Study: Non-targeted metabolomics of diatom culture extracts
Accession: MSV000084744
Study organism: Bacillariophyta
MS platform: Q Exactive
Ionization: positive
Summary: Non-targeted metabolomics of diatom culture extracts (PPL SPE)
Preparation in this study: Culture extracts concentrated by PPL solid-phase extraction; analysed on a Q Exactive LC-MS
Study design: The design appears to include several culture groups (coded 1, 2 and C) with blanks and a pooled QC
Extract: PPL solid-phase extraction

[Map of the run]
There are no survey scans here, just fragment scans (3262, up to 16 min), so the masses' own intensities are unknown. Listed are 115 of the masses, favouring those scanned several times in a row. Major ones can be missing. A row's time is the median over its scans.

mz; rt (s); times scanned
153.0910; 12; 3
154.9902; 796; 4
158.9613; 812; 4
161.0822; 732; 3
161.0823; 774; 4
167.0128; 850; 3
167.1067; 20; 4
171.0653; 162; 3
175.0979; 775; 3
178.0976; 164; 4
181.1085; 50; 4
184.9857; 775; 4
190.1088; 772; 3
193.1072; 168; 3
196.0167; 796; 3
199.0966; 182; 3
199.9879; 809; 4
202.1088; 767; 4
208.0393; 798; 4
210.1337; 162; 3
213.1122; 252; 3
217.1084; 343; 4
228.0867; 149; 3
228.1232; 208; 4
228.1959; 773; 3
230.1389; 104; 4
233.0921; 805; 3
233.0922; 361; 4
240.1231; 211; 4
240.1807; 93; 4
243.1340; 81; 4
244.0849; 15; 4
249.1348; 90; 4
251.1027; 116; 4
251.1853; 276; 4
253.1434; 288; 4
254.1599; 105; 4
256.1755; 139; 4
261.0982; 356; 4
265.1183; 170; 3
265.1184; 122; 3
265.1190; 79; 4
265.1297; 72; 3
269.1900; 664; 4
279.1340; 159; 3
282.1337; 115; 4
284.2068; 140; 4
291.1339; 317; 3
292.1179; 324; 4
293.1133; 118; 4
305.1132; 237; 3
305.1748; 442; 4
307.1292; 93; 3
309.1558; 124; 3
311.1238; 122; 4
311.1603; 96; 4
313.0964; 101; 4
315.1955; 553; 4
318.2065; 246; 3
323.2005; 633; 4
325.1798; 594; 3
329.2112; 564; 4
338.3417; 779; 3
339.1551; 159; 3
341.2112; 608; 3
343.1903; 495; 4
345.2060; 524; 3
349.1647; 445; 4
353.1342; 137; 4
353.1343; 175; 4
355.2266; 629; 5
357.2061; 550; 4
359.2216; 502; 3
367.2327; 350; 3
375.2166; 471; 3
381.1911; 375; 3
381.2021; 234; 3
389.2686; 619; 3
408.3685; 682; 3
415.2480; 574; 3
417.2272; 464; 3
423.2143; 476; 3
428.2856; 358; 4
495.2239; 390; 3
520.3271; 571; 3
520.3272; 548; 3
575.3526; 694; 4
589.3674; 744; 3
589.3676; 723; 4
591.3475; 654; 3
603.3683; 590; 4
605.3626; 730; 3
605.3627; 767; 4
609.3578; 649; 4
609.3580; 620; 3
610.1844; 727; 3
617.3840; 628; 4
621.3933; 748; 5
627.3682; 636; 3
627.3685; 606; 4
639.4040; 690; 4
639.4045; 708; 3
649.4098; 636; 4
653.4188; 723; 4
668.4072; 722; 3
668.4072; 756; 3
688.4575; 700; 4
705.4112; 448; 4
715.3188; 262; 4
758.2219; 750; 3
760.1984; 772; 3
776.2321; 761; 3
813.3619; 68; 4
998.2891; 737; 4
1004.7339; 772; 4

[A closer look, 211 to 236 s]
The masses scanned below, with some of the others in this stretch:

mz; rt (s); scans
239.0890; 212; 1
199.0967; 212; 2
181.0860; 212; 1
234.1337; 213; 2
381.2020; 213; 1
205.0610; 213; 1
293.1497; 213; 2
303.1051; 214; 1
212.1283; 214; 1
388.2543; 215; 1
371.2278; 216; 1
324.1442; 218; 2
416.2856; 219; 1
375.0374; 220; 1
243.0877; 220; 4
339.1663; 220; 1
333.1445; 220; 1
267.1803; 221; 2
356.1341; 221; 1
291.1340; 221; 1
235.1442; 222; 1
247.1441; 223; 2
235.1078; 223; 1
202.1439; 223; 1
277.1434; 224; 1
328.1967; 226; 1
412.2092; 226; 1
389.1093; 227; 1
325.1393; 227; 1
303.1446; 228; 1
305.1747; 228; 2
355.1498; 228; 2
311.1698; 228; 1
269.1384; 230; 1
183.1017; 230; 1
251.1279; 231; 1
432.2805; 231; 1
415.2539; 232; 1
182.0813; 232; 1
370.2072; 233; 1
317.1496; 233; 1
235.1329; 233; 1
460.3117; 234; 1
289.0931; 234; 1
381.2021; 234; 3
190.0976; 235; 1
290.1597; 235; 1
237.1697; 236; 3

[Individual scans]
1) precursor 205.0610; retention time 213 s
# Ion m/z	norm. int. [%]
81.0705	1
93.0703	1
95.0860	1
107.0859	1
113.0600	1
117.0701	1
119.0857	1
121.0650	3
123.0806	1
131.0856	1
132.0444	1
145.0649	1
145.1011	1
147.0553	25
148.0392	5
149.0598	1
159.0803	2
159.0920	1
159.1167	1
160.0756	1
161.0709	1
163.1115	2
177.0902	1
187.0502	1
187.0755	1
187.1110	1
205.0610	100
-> Likely O=C(O)Cn1cnc2ccccc2c1=O or a close isomer (C10H8N2O3, [M+H]+). Likely class: Diazanaphthalenes.
Ranked candidates for C10H8N2O3 [M+H]+:
  O=C(O)Cn1cnc2ccccc2c1=O 0.16
  something else 0.84
Peak formulas, by exact mass:
  m/z 121.0650 C8H9O+ (C2N2O2 lost)
  m/z 147.0553 C8H7N2O+ (C2H2O2 lost)
  m/z 148.0392 C8H6NO2+ (C2H3NO lost)
  m/z 161.0709 C9H9N2O+ (CO2 lost)
  m/z 205.0610 precursor

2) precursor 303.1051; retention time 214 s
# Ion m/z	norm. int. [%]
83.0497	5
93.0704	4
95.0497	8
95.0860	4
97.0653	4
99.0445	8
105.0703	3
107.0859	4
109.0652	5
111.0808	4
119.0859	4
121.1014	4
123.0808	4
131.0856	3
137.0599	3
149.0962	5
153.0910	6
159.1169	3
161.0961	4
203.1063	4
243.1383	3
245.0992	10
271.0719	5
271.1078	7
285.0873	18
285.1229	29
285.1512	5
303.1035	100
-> Low-mass fragments fit 159.1169 C12H15+, 137.0599 C8H9O2+, 131.0856 C10H11+, 119.0859 C9H11+, 111.0808 C7H11O+, 109.0652 C7H9O+, 107.0859 C8H11+, 105.0703 C8H9+, 99.0445 C5H7O2+, 97.0653 C6H9O+, 95.0860 C7H11+, 95.0497 C6H7O+, 93.0704 C7H9+. No confident formula. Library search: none.

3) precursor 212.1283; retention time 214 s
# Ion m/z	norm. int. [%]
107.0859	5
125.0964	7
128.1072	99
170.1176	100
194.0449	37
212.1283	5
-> Ion formula C11H18NO3+; adduct and structure open.
Peak formulas, by exact mass:
  m/z 107.0859 C8H11+
  m/z 125.0964 C8H13O+ (C3H5NO2 lost)
  m/z 128.1072 C7H14NO+ (C4H4O2 lost)
  m/z 170.1176 C9H16NO2+ (C2H2O lost)
  m/z 212.1283 precursor

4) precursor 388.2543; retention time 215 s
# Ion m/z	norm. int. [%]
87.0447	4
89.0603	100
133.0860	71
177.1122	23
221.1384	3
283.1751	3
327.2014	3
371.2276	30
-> C16H34O9, seen as [M+NH4]+; assigned to Octaethylene glycol, OCCOCCOCCOCCOCCOCCOCCOCCO. Likely class: Organooxygen compounds.
Ranked candidates for C16H34O9 [M+NH4]+:
  Octaethylene glycol, OCCOCCOCCOCCOCCOCCOCCOCCO 0.91
  something else 0.09
Peak formulas, by exact mass:
  m/z 87.0447 C4H7O2+
  m/z 89.0603 C4H9O2+
  m/z 177.1122 C8H17O4+
  m/z 371.2276 C16H35O9+ (NH3 lost)

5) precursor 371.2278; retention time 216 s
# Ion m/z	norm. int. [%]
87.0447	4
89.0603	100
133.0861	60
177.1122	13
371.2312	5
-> Elutes with scan 4, and the two masses fit one molecule, C16H34O9, as [M+NH4]+ there and [M+H]+ here. The ion is then C16H35O9+.
Peak formulas, by exact mass:
  m/z 89.0603 C4H9O2+
  m/z 177.1122 C8H17O4+
  m/z 371.2312 precursor

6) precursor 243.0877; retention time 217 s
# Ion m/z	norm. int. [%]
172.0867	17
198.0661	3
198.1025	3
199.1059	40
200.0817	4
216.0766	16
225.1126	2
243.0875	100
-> Ion formula C12H11N4O2+; adduct and structure open.

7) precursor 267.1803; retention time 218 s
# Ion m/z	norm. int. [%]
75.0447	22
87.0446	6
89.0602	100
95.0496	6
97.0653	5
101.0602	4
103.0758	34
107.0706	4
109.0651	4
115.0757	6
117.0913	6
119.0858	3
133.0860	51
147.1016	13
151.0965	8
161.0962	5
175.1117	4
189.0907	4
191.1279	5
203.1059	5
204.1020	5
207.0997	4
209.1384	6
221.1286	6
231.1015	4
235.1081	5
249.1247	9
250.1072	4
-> Likely formula C12H26O6 ([M+H]+, ion C12H27O6+).
Peak formulas, by exact mass:
  m/z 75.0447 C3H7O2+
  m/z 87.0446 C4H7O2+
  m/z 89.0602 C4H9O2+
  m/z 95.0496 C6H7O+
  m/z 97.0653 C6H9O+
  m/z 101.0602 C5H9O2+
  m/z 103.0758 C5H11O2+
  m/z 109.0651 C7H9O+
  m/z 115.0757 C6H11O2+
  m/z 117.0913 C6H13O2+
  m/z 147.1016 C7H15O3+
  m/z 151.0965 C6H15O4+
  m/z 191.1279 C9H19O4+ (C3H8O2 lost)
  m/z 209.1384 C9H21O5+ (C3H6O lost)

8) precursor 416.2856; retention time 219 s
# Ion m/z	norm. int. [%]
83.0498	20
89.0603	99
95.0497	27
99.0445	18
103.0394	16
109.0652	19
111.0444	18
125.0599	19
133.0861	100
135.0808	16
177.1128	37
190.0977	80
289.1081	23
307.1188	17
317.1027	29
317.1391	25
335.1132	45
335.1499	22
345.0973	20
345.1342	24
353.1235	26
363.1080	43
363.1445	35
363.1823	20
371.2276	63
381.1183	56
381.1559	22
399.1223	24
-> Likely formula C18H38O9 ([M+NH4]+, ion C18H42NO9+). Likely class: Organooxygen compounds. This scan alone may not settle the call.
Ranked candidates for C18H38O9 [M+NH4]+:
  3,6,9,12,15,18,21,24-octaoxahexacosan-1-ol, CCOCCOCCOCCOCCOCCOCCOCCOCCO 0.30
  something else 0.70
Peak formulas, by exact mass:
  m/z 83.0498 C5H7O+
  m/z 89.0603 C4H9O2+
  m/z 95.0497 C6H7O+
  m/z 99.0445 C5H7O2+
  m/z 103.0394 C4H7O3+
  m/z 109.0652 C7H9O+
  m/z 111.0444 C6H7O2+
  m/z 125.0599 C7H9O2+
  m/z 177.1128 C8H17O4+
  m/z 371.2276 C16H35O9+ (C2H7N lost)

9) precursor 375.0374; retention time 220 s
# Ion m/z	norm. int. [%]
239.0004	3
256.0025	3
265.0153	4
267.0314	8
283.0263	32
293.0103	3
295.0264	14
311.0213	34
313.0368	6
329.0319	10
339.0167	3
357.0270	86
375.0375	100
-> Losses from the precursor: H2O to 357.0270, CH2O2 to 329.0319, CH2O2 + H2O to 311.0213. No confident formula. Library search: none.

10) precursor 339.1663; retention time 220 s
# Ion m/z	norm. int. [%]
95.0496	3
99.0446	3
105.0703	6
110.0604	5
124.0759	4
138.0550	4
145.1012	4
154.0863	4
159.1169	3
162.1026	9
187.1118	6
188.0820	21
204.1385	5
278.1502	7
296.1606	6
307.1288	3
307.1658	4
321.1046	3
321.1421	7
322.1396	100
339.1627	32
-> Ion formula C15H23N4O5+; adduct and structure open.
Peak formulas, by exact mass:
  m/z 105.0703 C8H9+
  m/z 110.0604 C6H8NO+
  m/z 124.0759 C7H10NO+
  m/z 162.1026 C9H12N3+
  m/z 187.1118 C13H15O+
  m/z 188.0820 C10H10N3O+
  m/z 204.1385 C13H18NO+
  m/z 278.1502 C14H20N3O3+ (CH3NO2 lost)
  m/z 296.1606 C14H22N3O4+ (HNCO lost)
  m/z 322.1396 C15H20N3O5+ (NH3 lost)
  m/z 339.1627 precursor

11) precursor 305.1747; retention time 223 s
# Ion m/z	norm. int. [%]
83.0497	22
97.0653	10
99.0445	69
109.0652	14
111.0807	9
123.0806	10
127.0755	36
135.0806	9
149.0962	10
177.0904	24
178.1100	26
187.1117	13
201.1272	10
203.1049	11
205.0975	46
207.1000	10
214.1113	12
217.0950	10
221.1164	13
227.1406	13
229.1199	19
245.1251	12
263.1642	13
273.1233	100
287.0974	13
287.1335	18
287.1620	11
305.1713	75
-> Losses from the precursor: C2H2O to 263.1642, C3H9NO2 to 214.1113. Low-mass fragments fit 127.0755 C7H11O2+, 111.0807 C7H11O+, 109.0652 C7H9O+, 99.0445 C5H7O2+, 97.0653 C6H9O+. No confident formula. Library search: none.

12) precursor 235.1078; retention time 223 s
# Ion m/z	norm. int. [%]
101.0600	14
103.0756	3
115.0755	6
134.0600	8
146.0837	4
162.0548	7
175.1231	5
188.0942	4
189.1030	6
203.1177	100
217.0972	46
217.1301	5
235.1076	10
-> Ion formula C12H15N2O3+; adduct and structure open.

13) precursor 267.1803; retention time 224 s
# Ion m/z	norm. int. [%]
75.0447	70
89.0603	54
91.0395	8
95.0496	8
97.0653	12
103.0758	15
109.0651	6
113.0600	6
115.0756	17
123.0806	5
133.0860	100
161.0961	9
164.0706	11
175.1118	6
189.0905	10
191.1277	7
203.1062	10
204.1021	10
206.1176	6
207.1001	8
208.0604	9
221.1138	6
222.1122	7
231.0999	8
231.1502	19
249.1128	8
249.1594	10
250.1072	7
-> Low-mass fragments fit 103.0758 C5H11O2+, 91.0395 C3H7O3+, 89.0603 C4H9O2+. Possible markers: 89.0603 (polyethylene glycol unit). No confident formula. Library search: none.

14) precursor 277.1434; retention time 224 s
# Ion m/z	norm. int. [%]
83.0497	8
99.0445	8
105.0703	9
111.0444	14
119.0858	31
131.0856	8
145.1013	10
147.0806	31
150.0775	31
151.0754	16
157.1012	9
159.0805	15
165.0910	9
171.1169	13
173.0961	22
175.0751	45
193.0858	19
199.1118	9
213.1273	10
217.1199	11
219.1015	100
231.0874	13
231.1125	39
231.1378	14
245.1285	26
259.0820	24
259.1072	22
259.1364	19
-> Losses from the precursor: CH2O2 to 231.1378. Low-mass fragments fit 171.1169 C13H15+, 157.1012 C12H13+, 151.0754 C9H11O2+, 131.0856 C10H11+, 119.0858 C9H11+, 111.0444 C6H7O2+, 105.0703 C8H9+, 99.0445 C5H7O2+, 83.0497 C5H7O+. No confident formula. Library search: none.

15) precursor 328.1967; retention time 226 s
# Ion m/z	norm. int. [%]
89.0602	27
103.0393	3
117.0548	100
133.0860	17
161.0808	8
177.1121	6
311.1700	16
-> [M+NH4]+ of C13H26O8, probably COC(=O)COCCOCCOCCOCCOCCO. Likely class: Carboxylic acids and derivatives.
Ranked candidates for C13H26O8 [M+NH4]+:
  COC(=O)COCCOCCOCCOCCOCCO 0.73
  something else 0.27
Peak formulas, by exact mass:
  m/z 89.0602 C4H9O2+
  m/z 117.0548 C5H9O3+
  m/z 161.0808 C7H13O4+
  m/z 177.1121 C8H17O4+
  m/z 311.1700 C13H27O8+ (NH3 lost)

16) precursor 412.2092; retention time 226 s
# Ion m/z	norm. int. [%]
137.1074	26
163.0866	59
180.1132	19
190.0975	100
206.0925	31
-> Low-mass fragments fit 137.1074 C8H13N2+. Candidate ion formulas, none certain: C20H26N7O3+, score 0.32. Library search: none.

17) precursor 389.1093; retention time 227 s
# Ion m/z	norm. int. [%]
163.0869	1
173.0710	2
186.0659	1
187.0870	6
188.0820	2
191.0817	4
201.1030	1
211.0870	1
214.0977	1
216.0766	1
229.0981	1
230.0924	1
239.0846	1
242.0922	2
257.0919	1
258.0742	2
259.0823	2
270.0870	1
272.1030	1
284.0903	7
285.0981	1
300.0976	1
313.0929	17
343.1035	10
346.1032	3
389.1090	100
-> Losses from the precursor: HNCO to 346.1032, CH2O2 to 343.1035. Candidate ion formulas, none certain: C17H17N4O7+, score 0.78. Top candidate: [M+H]+ of C17H16N4O7. Under C17H17N4O7+: peaks explained: 346.1032 C16H16N3O6+, 343.1035 C16H15N4O5+, 313.0929 C15H13N4O4+, 300.0976 C15H14N3O4+, 272.1030 C14H14N3O3+, 270.0870 C14H12N3O3+, 257.0919 C14H13N2O3+, 242.0922 C13H12N3O2+, 230.0924 C12H12N3O2+, 229.0981 C13H13N2O2+, 216.0766 C11H10N3O2+, 211.0870 C13H11N2O+, 201.1030 C12H13N2O+, 191.0817 C10H11N2O2+, 188.0820 C10H10N3O+, 187.0870 C11H11N2O+, 173.0710 C10H9N2O+. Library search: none.

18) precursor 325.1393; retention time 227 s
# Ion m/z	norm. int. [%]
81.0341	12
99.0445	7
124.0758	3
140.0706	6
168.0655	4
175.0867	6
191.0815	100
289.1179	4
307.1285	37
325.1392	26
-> [M+H]+ of C15H20N2O6, probably Quinoxalinedione + 2Methyl +, Cc1cc2[nH]c(=O)c(=O)n(CC(O)C(O)C(O)CO)c2cc1C. Likely class: Diazanaphthalenes.
Ranked candidates for C15H20N2O6 [M+H]+:
  Quinoxalinedione + 2Methyl +, Cc1cc2[nH]c(=O)c(=O)n(CC(O)C(O)C(O)CO)c2cc1C 0.82
  something else 0.18
Peak formulas, by exact mass:
  m/z 81.0341 C5H5O+
  m/z 99.0445 C5H7O2+
  m/z 140.0706 C7H10NO2+
  m/z 168.0655 C8H10NO3+
  m/z 175.0867 C10H11N2O+
  m/z 191.0815 C10H11N2O2+
  m/z 289.1179 C15H17N2O4+ (2 H2O lost)
  m/z 307.1285 C15H19N2O5+ (H2O lost)
  m/z 325.1392 precursor

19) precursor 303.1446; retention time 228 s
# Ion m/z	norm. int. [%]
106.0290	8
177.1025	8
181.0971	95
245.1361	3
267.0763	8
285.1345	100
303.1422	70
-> Losses from the precursor: H2O to 285.1345. Candidate ion formulas, none certain: C15H19N4O3+, score 0.79. Top candidate: [M+H]+ of C15H18N4O3. Under C15H19N4O3+: fragments: 285.1345 C15H17N4O2+, 181.0971 C9H13N2O2+, 177.1025 C10H13N2O+, 106.0290 C6H4NO+. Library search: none.

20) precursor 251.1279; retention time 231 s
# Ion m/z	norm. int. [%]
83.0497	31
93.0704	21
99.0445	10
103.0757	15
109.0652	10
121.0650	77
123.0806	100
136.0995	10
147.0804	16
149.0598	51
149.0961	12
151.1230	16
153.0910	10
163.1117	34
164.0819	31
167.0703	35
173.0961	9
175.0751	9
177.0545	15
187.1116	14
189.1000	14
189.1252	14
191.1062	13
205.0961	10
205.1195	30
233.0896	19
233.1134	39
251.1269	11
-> Likely formula C14H18O4 ([M+H]+, ion C14H19O4+).
Peak formulas, by exact mass:
  m/z 83.0497 C5H7O+
  m/z 93.0704 C7H9+
  m/z 99.0445 C5H7O2+
  m/z 103.0757 C5H11O2+
  m/z 109.0652 C7H9O+
  m/z 121.0650 C8H9O+
  m/z 147.0804 C10H11O+
  m/z 149.0598 C9H9O2+
  m/z 153.0910 C9H13O2+ (C5H6O2 lost)
  m/z 163.1117 C11H15O+ (C3H4O3 lost)
  m/z 167.0703 C9H11O3+ (C5H8O lost)
  m/z 173.0961 C12H13O+ (C2H6O3 lost)
  m/z 175.0751 C11H11O2+ (C3H8O2 lost)
  m/z 177.0545 C10H9O3+ (C4H10O lost)
  m/z 187.1116 C13H15O+ (CH2O2 + H2O lost)
  m/z 191.1062 C12H15O2+ (C2H4O2 lost)
  m/z 251.1269 precursor

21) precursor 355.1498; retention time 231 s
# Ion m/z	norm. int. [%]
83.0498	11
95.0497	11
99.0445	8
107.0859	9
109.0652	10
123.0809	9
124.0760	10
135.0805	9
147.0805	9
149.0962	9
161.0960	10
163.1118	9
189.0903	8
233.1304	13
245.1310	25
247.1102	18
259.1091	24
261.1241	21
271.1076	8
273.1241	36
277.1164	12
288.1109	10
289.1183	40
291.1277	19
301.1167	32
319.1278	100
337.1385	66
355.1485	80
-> Likely formula C16H22N2O7 ([M+H]+, ion C16H23N2O7+).

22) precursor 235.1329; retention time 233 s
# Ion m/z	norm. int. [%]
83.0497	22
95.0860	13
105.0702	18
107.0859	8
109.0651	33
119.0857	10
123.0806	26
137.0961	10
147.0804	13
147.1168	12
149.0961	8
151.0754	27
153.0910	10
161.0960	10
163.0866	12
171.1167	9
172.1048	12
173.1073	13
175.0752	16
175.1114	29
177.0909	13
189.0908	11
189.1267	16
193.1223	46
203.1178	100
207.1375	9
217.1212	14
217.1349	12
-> Ion formula C14H19O3+; adduct and structure open.
Peak formulas, by exact mass:
  m/z 83.0497 C5H7O+
  m/z 95.0860 C7H11+
  m/z 105.0702 C8H9+
  m/z 107.0859 C8H11+
  m/z 109.0651 C7H9O+
  m/z 119.0857 C9H11+
  m/z 137.0961 C9H13O+ (C5H6O2 lost)
  m/z 147.0804 C10H11O+ (C4H8O2 lost)
  m/z 147.1168 C11H15+ (C3H4O3 lost)
  m/z 151.0754 C9H11O2+ (C5H8O lost)
  m/z 153.0910 C9H13O2+ (C5H6O lost)
  m/z 161.0960 C11H13O+ (C3H6O2 lost)
  m/z 171.1167 C13H15+ (CH2O2 + H2O lost)
  m/z 175.0752 C11H11O2+ (C3H8O lost)
  m/z 175.1114 C12H15O+ (C2H4O2 lost)
  m/z 177.0909 C11H13O2+ (C3H6O lost)
  m/z 189.0908 C12H13O2+ (C2H6O lost)
  m/z 189.1267 C13H17O+ (CH2O2 lost)
  m/z 193.1223 C12H17O2+ (C2H2O lost)
  m/z 207.1375 C13H19O2+ (CO lost)

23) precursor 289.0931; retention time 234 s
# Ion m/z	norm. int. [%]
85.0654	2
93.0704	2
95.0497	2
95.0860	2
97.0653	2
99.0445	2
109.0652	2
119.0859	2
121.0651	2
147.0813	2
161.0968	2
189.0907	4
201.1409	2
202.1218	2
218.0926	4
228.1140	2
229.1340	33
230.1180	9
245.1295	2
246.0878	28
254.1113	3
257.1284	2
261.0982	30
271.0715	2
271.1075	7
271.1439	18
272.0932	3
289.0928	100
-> Losses from the precursor: CO to 261.0982, HNCO to 246.0878. Low-mass fragments fit 121.0651 C8H9O+, 109.0652 C7H9O+, 99.0445 C5H7O2+, 97.0653 C6H9O+, 95.0860 C7H11+, 95.0497 C6H7O+, 93.0704 C7H9+, 85.0654 C5H9O+. No confident formula. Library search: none.

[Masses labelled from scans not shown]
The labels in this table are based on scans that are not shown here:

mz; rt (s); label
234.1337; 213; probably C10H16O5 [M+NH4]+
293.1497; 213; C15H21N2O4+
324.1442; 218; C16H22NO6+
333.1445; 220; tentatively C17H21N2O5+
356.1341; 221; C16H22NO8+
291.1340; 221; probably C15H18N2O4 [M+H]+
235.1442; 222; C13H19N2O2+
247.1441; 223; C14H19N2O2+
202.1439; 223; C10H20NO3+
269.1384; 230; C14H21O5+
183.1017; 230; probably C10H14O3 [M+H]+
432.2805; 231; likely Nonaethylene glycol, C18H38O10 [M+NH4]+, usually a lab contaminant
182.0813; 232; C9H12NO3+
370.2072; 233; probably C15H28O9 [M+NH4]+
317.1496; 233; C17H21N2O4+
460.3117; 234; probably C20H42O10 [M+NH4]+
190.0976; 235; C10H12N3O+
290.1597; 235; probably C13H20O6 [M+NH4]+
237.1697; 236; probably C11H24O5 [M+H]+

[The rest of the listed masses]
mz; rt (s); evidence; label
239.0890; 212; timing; probably [M+Na]+ of the molecule that gives 234.1337 (C10H16O5)
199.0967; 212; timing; probably [M+H-H2O]+ of the molecule that gives 234.1337 (C10H16O5)
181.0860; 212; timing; probably [M+H-2H2O]+ of the molecule that gives 234.1337 (C10H16O5)
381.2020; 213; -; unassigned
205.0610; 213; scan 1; likely O=C(O)Cn1cnc2ccccc2c1=O or an isomer, C10H8N2O3 [M+H]+
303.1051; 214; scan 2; unassigned
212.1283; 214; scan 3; C11H18NO3+
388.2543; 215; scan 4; Octaethylene glycol, C16H34O9 [M+NH4]+, usually a lab contaminant
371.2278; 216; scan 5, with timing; probably [M+H]+ of the molecule that gives 388.2543 (Octaethylene glycol), usually a lab contaminant
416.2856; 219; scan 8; probably C18H38O9 [M+NH4]+
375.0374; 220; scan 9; unassigned
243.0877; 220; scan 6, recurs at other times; probably C12H11N4O2+ (perhaps background, or a peak's tail)
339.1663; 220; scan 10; C15H23N4O5+
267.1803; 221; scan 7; probably C12H26O6 [M+H]+
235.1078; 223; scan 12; probably C12H15N2O3+
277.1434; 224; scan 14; unassigned
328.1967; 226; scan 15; likely COC(=O)COCCOCCOCCOCCOCCO, C13H26O8 [M+NH4]+, usually a lab contaminant
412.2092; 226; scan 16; unassigned
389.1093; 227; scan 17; unassigned
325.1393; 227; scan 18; likely Quinoxalinedione + 2Methyl +, C15H20N2O6 [M+H]+
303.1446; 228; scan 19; unassigned
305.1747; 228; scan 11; unassigned
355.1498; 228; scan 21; probably C16H22N2O7 [M+H]+
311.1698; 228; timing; probably [M+H]+ of the molecule that gives 328.1967 (likely COC(=O)COCCOCCOCCOCCOCCO), usually a lab contaminant
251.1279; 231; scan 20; probably C14H18O4 [M+H]+
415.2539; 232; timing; probably [M+H]+ of the molecule that gives 432.2805 (likely Nonaethylene glycol), usually a lab contaminant
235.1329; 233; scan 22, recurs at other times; C14H19O3+ (perhaps background, or a peak's tail)
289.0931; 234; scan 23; unassigned
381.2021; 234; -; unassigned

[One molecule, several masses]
- At 213 s, 4 masses probably come from one molecule, C10H16O5: 234.1337 [M+NH4]+, 239.0890 [M+Na]+, 199.0967 [M+H-H2O]+ and 181.0860 [M+H-2H2O]+.
- At 215 s, 2 masses probably come from one molecule, Octaethylene glycol (C16H34O9), usually a lab contaminant: 388.2543 [M+NH4]+ and 371.2278 [M+H]+.
- At 226 s, 2 masses probably come from one molecule, likely COC(=O)COCCOCCOCCOCCOCCO (C13H26O8), usually a lab contaminant: 328.1967 [M+NH4]+ and 311.1698 [M+H]+.
- At 231 s, 2 masses probably come from one molecule, likely Nonaethylene glycol (C18H38O10), usually a lab contaminant: 432.2805 [M+NH4]+ and 415.2539 [M+H]+.